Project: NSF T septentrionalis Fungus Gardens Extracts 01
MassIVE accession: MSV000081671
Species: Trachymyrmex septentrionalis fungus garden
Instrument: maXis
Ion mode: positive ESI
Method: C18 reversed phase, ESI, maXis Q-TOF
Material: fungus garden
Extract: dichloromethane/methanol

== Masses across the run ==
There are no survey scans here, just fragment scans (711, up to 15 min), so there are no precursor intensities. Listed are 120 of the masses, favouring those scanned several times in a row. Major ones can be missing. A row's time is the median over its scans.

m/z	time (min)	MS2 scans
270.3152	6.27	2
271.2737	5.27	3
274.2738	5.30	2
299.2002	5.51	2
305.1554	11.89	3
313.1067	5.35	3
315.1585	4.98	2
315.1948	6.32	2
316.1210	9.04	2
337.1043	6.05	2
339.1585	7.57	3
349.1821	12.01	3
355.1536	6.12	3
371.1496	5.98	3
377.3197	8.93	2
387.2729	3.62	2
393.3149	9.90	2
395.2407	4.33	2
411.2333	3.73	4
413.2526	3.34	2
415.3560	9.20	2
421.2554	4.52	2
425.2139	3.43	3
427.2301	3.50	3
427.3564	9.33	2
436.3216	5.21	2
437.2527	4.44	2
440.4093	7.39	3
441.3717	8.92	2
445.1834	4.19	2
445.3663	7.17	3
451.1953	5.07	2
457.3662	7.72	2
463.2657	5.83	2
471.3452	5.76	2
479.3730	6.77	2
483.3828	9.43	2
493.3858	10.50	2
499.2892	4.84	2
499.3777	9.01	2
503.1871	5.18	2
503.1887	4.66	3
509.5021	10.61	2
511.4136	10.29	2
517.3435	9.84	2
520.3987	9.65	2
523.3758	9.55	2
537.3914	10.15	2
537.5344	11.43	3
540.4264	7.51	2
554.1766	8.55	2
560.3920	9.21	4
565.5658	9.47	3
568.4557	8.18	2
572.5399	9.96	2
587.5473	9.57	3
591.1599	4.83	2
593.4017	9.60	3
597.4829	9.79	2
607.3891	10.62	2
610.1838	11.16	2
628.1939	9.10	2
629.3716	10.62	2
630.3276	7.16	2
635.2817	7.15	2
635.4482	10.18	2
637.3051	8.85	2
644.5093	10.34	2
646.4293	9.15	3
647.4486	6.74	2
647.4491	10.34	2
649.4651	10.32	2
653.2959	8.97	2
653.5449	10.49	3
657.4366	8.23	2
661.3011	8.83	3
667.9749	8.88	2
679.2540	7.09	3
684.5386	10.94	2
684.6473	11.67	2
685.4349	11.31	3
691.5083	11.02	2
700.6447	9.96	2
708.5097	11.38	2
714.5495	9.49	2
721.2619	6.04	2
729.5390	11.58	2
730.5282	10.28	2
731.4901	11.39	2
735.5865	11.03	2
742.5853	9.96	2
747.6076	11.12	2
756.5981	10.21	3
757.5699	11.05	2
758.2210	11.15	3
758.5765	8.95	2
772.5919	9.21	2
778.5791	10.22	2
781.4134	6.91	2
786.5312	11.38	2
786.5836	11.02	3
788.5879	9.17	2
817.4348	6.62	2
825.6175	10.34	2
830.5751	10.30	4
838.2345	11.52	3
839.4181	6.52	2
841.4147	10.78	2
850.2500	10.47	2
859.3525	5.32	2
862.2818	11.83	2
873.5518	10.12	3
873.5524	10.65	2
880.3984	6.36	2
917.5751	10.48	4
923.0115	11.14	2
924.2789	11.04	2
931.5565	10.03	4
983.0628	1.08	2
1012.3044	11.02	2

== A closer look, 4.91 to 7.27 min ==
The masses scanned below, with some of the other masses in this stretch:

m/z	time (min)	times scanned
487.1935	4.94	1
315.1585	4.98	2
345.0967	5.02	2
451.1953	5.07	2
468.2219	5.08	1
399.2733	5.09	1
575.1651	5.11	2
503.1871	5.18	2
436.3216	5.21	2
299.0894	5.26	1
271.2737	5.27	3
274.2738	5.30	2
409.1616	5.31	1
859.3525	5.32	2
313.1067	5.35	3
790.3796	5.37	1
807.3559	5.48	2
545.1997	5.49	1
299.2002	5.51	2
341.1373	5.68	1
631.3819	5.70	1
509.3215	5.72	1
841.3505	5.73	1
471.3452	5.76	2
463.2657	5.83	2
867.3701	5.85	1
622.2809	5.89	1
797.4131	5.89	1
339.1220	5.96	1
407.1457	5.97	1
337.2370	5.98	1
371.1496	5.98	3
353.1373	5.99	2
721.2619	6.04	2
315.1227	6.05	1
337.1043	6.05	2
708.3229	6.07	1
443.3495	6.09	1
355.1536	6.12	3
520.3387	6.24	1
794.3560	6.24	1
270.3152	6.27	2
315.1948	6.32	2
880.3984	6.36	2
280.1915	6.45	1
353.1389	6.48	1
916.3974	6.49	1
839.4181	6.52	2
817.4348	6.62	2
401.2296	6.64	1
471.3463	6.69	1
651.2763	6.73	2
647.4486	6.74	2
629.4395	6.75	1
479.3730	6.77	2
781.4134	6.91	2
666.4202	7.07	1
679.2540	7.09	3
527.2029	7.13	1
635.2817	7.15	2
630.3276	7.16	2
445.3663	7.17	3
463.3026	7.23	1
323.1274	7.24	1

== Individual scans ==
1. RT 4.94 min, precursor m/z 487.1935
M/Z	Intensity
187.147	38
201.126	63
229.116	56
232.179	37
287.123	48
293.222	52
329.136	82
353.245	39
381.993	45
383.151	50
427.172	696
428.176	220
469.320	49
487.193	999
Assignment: Composition C24H32NaO9+; not identified further. Class: Prenol lipids.
Peak assignments:
  487.193 C24H32NaO9+ precursor
  427.172 C22H28NaO7+ (loss of C2H4O2)
  329.136 C17H22NaO5+
  201.126 C12H18NaO+
  187.147 C14H19+

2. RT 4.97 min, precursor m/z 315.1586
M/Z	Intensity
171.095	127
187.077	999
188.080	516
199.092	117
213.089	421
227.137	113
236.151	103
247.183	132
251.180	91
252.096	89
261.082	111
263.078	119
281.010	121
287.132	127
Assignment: Ion formula probably C19H23O4+.

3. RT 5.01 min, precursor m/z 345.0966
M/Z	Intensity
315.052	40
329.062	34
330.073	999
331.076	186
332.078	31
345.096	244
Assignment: Ion formula probably C18H17O7+. This spectrum alone may not be enough to confirm it.
Peak assignments:
  345.096 C18H17O7+ precursor
  330.073 C17H14O7+•

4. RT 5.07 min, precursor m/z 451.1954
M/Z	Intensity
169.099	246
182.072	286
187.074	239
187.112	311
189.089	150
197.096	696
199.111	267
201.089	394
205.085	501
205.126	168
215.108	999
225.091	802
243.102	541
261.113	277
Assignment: Composition C23H31O9+; not identified further.

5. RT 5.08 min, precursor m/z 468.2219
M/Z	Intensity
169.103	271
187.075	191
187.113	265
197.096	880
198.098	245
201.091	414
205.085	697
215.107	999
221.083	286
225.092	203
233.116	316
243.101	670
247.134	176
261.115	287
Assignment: Composition C23H34NO9+; not identified further.
Peak assignments:
  247.134 C18H17N+•
  243.101 C15H15O3+
  225.092 C15H13O2+
  221.083 C15H11NO+•
  215.107 C14H15O2+
  205.085 C12H13O3+
  201.091 C13H13O2+
  197.096 C14H13O+
  187.075 C12H11O2+

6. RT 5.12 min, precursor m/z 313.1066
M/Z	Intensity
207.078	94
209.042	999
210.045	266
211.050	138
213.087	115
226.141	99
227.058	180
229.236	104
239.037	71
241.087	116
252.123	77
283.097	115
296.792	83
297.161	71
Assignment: Ion formula probably C18H17O5+. Much of the strong signal is not assigned to this ion.

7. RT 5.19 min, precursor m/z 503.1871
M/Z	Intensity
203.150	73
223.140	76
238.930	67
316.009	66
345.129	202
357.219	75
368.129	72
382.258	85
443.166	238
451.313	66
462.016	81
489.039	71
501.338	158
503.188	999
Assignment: Ion formula probably C24H32NaO10+. A better scan would help confirm this.

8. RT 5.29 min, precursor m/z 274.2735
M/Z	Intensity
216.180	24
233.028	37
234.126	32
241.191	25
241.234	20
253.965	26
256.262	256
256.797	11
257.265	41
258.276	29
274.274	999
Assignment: Ion formula probably C16H36NO2+.

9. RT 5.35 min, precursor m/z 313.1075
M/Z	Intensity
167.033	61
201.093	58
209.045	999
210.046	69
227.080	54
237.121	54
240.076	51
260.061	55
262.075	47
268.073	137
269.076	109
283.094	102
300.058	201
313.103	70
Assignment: Likely formula C18H16O5 ([M+H]+, ion C18H17O5+). A better scan would help confirm this.
Peak assignments:
  313.103 C18H17O5+ precursor
  268.073 C16H12O4+•
  209.045 C10H9O5+
  167.033 C8H7O4+

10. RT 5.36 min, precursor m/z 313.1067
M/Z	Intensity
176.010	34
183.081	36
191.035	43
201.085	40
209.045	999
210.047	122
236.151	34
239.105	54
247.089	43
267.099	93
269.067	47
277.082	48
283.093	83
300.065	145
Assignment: Likely formula C18H16O5 ([M+H]+, ion C18H17O5+).

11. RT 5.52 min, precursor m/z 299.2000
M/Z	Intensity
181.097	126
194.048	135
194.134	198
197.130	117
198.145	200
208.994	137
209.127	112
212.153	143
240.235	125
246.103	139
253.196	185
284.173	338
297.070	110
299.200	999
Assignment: Composition C20H27O2+; not identified further. A better scan would help confirm this. Much of the strong signal is not assigned to this ion.

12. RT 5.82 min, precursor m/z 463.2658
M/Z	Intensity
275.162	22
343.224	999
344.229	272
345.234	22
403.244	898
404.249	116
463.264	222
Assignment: Likely formula C24H40O7 ([M+Na]+, ion C24H40NaO7+).
Peak assignments:
  463.264 C24H40NaO7+ precursor
  403.244 C22H36NaO5+ (loss of C2H4O2)
  343.224 C20H32NaO3+

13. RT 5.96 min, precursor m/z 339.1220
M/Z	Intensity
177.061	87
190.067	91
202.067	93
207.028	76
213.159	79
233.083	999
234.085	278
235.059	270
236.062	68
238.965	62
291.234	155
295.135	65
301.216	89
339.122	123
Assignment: Ion formula probably C20H19O5+.

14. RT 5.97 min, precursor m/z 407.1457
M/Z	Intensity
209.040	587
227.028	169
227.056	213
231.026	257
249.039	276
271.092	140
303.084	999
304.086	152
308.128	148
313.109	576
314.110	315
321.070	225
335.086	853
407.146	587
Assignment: Ion formula probably C22H24NaO6+.

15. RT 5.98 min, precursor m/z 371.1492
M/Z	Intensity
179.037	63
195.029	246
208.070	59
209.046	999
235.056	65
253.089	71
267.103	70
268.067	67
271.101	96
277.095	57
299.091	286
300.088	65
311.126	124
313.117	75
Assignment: Ion formula probably C21H23O6+. A better scan would help confirm this.

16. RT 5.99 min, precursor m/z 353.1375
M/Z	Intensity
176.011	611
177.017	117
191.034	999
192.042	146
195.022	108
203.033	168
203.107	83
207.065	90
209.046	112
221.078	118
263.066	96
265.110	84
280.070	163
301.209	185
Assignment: Ion formula probably C21H21O5+. This ion alone may not settle the call.
Peak assignments:
  207.065 C11H11O4+
  203.107 C13H15O2+
  203.033 C11H7O4+
  192.042 C10H8O4+•
  191.034 C10H7O4+

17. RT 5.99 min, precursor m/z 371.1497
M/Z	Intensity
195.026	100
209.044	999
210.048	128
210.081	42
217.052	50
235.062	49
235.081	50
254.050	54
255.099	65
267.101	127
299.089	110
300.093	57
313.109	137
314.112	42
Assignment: Ion formula probably C21H23O6+. A better scan would help confirm this.
Peak assignments:
  267.101 C17H15O3+
  209.044 C10H9O5+

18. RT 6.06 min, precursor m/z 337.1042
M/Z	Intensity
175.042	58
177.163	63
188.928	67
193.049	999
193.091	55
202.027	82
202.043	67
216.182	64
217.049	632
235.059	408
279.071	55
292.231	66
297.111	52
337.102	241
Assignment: Ion formula probably C18H18NaO5+. This ion alone may not settle the call.
Peak assignments:
  337.102 C18H18NaO5+ precursor
  297.111 C18H17O4+ (loss of HNaO)
  235.059 C12H11O5+
  217.049 C12H9O4+
  193.049 C10H9O4+

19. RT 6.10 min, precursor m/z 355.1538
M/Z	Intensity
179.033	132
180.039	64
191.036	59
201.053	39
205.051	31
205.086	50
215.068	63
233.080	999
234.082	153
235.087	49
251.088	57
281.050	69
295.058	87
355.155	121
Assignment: Ion formula probably C21H23O5+. A better scan would help confirm this.
Peak assignments:
  355.155 C21H23O5+ precursor
  233.080 C13H13O4+
  205.086 C12H13O3+
  179.033 C9H7O4+

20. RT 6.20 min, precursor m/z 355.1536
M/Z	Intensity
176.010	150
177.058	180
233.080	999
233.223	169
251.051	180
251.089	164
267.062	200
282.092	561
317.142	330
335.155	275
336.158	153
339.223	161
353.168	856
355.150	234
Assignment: Ion formula probably C21H23O5+. Much of the strong signal is not assigned to this ion.

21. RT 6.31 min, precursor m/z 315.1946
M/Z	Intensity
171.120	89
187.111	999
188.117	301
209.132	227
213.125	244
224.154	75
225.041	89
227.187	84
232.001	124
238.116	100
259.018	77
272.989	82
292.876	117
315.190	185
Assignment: [M+H]+ of C20H26O3, probably CC(C)c1ccc2c(c1)C(=O)CC1C(C)(C(=O)O)CCCC21C. Class: Prenol lipids.
Peak assignments:
  209.132 C16H17+
  187.111 C13H15O+
Candidates for C20H26O3 [M+H]+, with the chance of each:
  CC(C)c1ccc2c(c1)C(=O)CC1C(C)(C(=O)O)CCCC21C, p=0.72
  12-Oxograndiflorenic acid, C=C1CC23CCC4C(C)(C(=O)O)CCCC4(C)C2=CC(=O)C1C3, p=0.03
  something else, p=0.25

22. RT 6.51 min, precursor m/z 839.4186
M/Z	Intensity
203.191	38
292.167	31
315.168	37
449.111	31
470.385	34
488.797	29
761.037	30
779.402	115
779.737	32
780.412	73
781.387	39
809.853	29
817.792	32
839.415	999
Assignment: Ion formula probably C44H64NaO14+. A better scan would help confirm this.

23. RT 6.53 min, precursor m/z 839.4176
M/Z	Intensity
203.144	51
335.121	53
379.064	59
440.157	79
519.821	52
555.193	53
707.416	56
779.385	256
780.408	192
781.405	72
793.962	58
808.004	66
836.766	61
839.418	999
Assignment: Ion formula probably C44H64NaO14+.

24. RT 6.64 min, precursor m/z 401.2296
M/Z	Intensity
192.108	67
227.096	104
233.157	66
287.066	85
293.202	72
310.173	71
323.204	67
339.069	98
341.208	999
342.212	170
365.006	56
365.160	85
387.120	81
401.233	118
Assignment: Ion formula probably C22H34NaO5+.
Peak assignments:
  401.233 C22H34NaO5+ precursor
  341.208 C20H30NaO3+ (loss of C2H4O2)
Candidates for C22H34O5 [M+Na]+, with the chance of each:
  vitexilactone, CC(=O)OC1CC(C)C(O)(CCC2=CC(=O)OC2)C2(C)CCCC(C)(C)C12, p=0.18
  CC(=O)OC1CC(C)C(O)(CCC2C=COC2=O)C2(C)CCCC(C)(C)C12, p=0.03
  something else, p=0.79

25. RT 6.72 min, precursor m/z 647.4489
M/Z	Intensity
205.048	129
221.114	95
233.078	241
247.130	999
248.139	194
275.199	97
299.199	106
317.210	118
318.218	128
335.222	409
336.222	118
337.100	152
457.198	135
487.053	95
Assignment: Ion formula probably C36H64NaO8+.
Peak assignments:
  335.222 C20H31O4+
  318.218 C20H30O3+•
  317.210 C20H29O3+
  247.130 C13H20NaO3+
  233.078 C11H14NaO4+
  221.114 C11H18NaO3+

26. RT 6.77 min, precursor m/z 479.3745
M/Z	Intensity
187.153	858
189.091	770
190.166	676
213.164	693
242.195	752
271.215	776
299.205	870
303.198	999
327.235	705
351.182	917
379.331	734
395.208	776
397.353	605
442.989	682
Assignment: Ion formula probably C29H51O5+. A better scan would help confirm this. Much of the strong signal is not assigned to this ion.

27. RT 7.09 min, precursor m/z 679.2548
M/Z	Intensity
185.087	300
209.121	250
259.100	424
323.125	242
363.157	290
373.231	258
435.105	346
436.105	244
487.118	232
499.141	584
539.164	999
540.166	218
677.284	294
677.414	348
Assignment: No annotation.

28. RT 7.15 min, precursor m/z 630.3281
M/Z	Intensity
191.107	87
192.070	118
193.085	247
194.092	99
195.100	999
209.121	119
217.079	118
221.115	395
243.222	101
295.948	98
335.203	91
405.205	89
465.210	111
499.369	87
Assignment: Ion formula probably C34H48NO10+. A better scan would help confirm this.

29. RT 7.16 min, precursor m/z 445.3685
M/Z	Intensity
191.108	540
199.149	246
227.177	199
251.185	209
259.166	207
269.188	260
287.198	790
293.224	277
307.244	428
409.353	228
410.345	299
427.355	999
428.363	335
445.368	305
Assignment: Ion formula probably C29H49O3+.

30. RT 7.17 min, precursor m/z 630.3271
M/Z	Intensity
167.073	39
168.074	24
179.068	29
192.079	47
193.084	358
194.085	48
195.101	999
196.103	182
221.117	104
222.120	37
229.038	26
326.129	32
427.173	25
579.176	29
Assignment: Likely formula C34H44O10 ([M+NH4]+, ion C34H48NO10+). This ion alone may not settle the call.
Peak assignments:
  221.117 C13H17O3+
  195.101 C11H15O3+

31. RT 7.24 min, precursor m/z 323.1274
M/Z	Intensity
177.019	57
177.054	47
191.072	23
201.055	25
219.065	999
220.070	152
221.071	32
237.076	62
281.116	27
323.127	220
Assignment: Likely formula C20H18O4 ([M+H]+, ion C20H19O4+).
Peak assignments:
  323.127 C20H19O4+ precursor
  219.065 C12H11O4+
  177.054 C10H9O3+
  177.019 C9H5O4+

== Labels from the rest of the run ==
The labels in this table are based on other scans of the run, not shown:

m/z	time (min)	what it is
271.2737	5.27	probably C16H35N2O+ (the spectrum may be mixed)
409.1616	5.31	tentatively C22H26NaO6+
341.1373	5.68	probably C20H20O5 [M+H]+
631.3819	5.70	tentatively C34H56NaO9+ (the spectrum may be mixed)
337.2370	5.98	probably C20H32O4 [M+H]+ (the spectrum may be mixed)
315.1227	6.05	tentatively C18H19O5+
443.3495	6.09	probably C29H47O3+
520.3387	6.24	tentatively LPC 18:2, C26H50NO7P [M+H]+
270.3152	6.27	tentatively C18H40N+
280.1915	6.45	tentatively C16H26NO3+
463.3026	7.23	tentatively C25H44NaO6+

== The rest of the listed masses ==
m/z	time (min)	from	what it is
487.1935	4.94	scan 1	C24H32NaO9+
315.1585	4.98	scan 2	tentatively C19H23O4+
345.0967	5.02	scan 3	tentatively C18H17O7+
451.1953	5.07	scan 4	probably C23H31O9+
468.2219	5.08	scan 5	C23H34NO9+
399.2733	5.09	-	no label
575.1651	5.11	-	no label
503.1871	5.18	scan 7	tentatively C24H32NaO10+
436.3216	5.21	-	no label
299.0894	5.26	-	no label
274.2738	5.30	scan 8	tentatively C16H36NO2+
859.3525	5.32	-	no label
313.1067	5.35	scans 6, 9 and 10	probably C18H16O5 [M+H]+
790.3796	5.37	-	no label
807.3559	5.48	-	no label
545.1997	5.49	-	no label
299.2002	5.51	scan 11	probably C20H27O2+ (the spectrum may be mixed)
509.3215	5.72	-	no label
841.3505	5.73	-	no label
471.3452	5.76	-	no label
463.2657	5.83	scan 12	probably C24H40O7 [M+Na]+
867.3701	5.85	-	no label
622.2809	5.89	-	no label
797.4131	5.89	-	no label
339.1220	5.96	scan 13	tentatively C20H19O5+
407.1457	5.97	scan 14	tentatively C22H24NaO6+
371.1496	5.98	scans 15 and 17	tentatively C21H23O6+
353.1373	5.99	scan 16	tentatively C21H21O5+
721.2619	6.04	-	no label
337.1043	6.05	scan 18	tentatively C18H18NaO5+
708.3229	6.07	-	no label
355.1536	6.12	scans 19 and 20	tentatively C21H23O5+
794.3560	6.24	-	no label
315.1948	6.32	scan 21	likely CC(C)c1ccc2c(c1)C(=O)CC1C(C)(C(=O)O)CCCC21C, C20H26O3 [M+H]+
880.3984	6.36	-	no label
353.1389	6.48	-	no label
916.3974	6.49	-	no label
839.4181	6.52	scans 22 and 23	tentatively C44H64NaO14+
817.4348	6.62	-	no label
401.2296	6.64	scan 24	tentatively C22H34NaO5+
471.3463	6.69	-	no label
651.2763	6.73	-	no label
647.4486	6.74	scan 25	tentatively C36H64NaO8+
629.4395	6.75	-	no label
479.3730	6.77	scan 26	tentatively C29H51O5+ (the spectrum may be mixed)
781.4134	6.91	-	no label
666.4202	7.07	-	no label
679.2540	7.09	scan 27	no label
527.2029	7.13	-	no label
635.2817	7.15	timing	probably [M+Na]+ of the molecule that gives 630.3276 (C34H44O10)
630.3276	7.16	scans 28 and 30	probably C34H44O10 [M+NH4]+
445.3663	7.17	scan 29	tentatively C29H49O3+
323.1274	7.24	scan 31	probably C20H18O4 [M+H]+

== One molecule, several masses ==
- At 7.16 min, 2 masses probably come from one molecule, C34H44O10: 630.3276 [M+NH4]+ and 635.2817 [M+Na]+.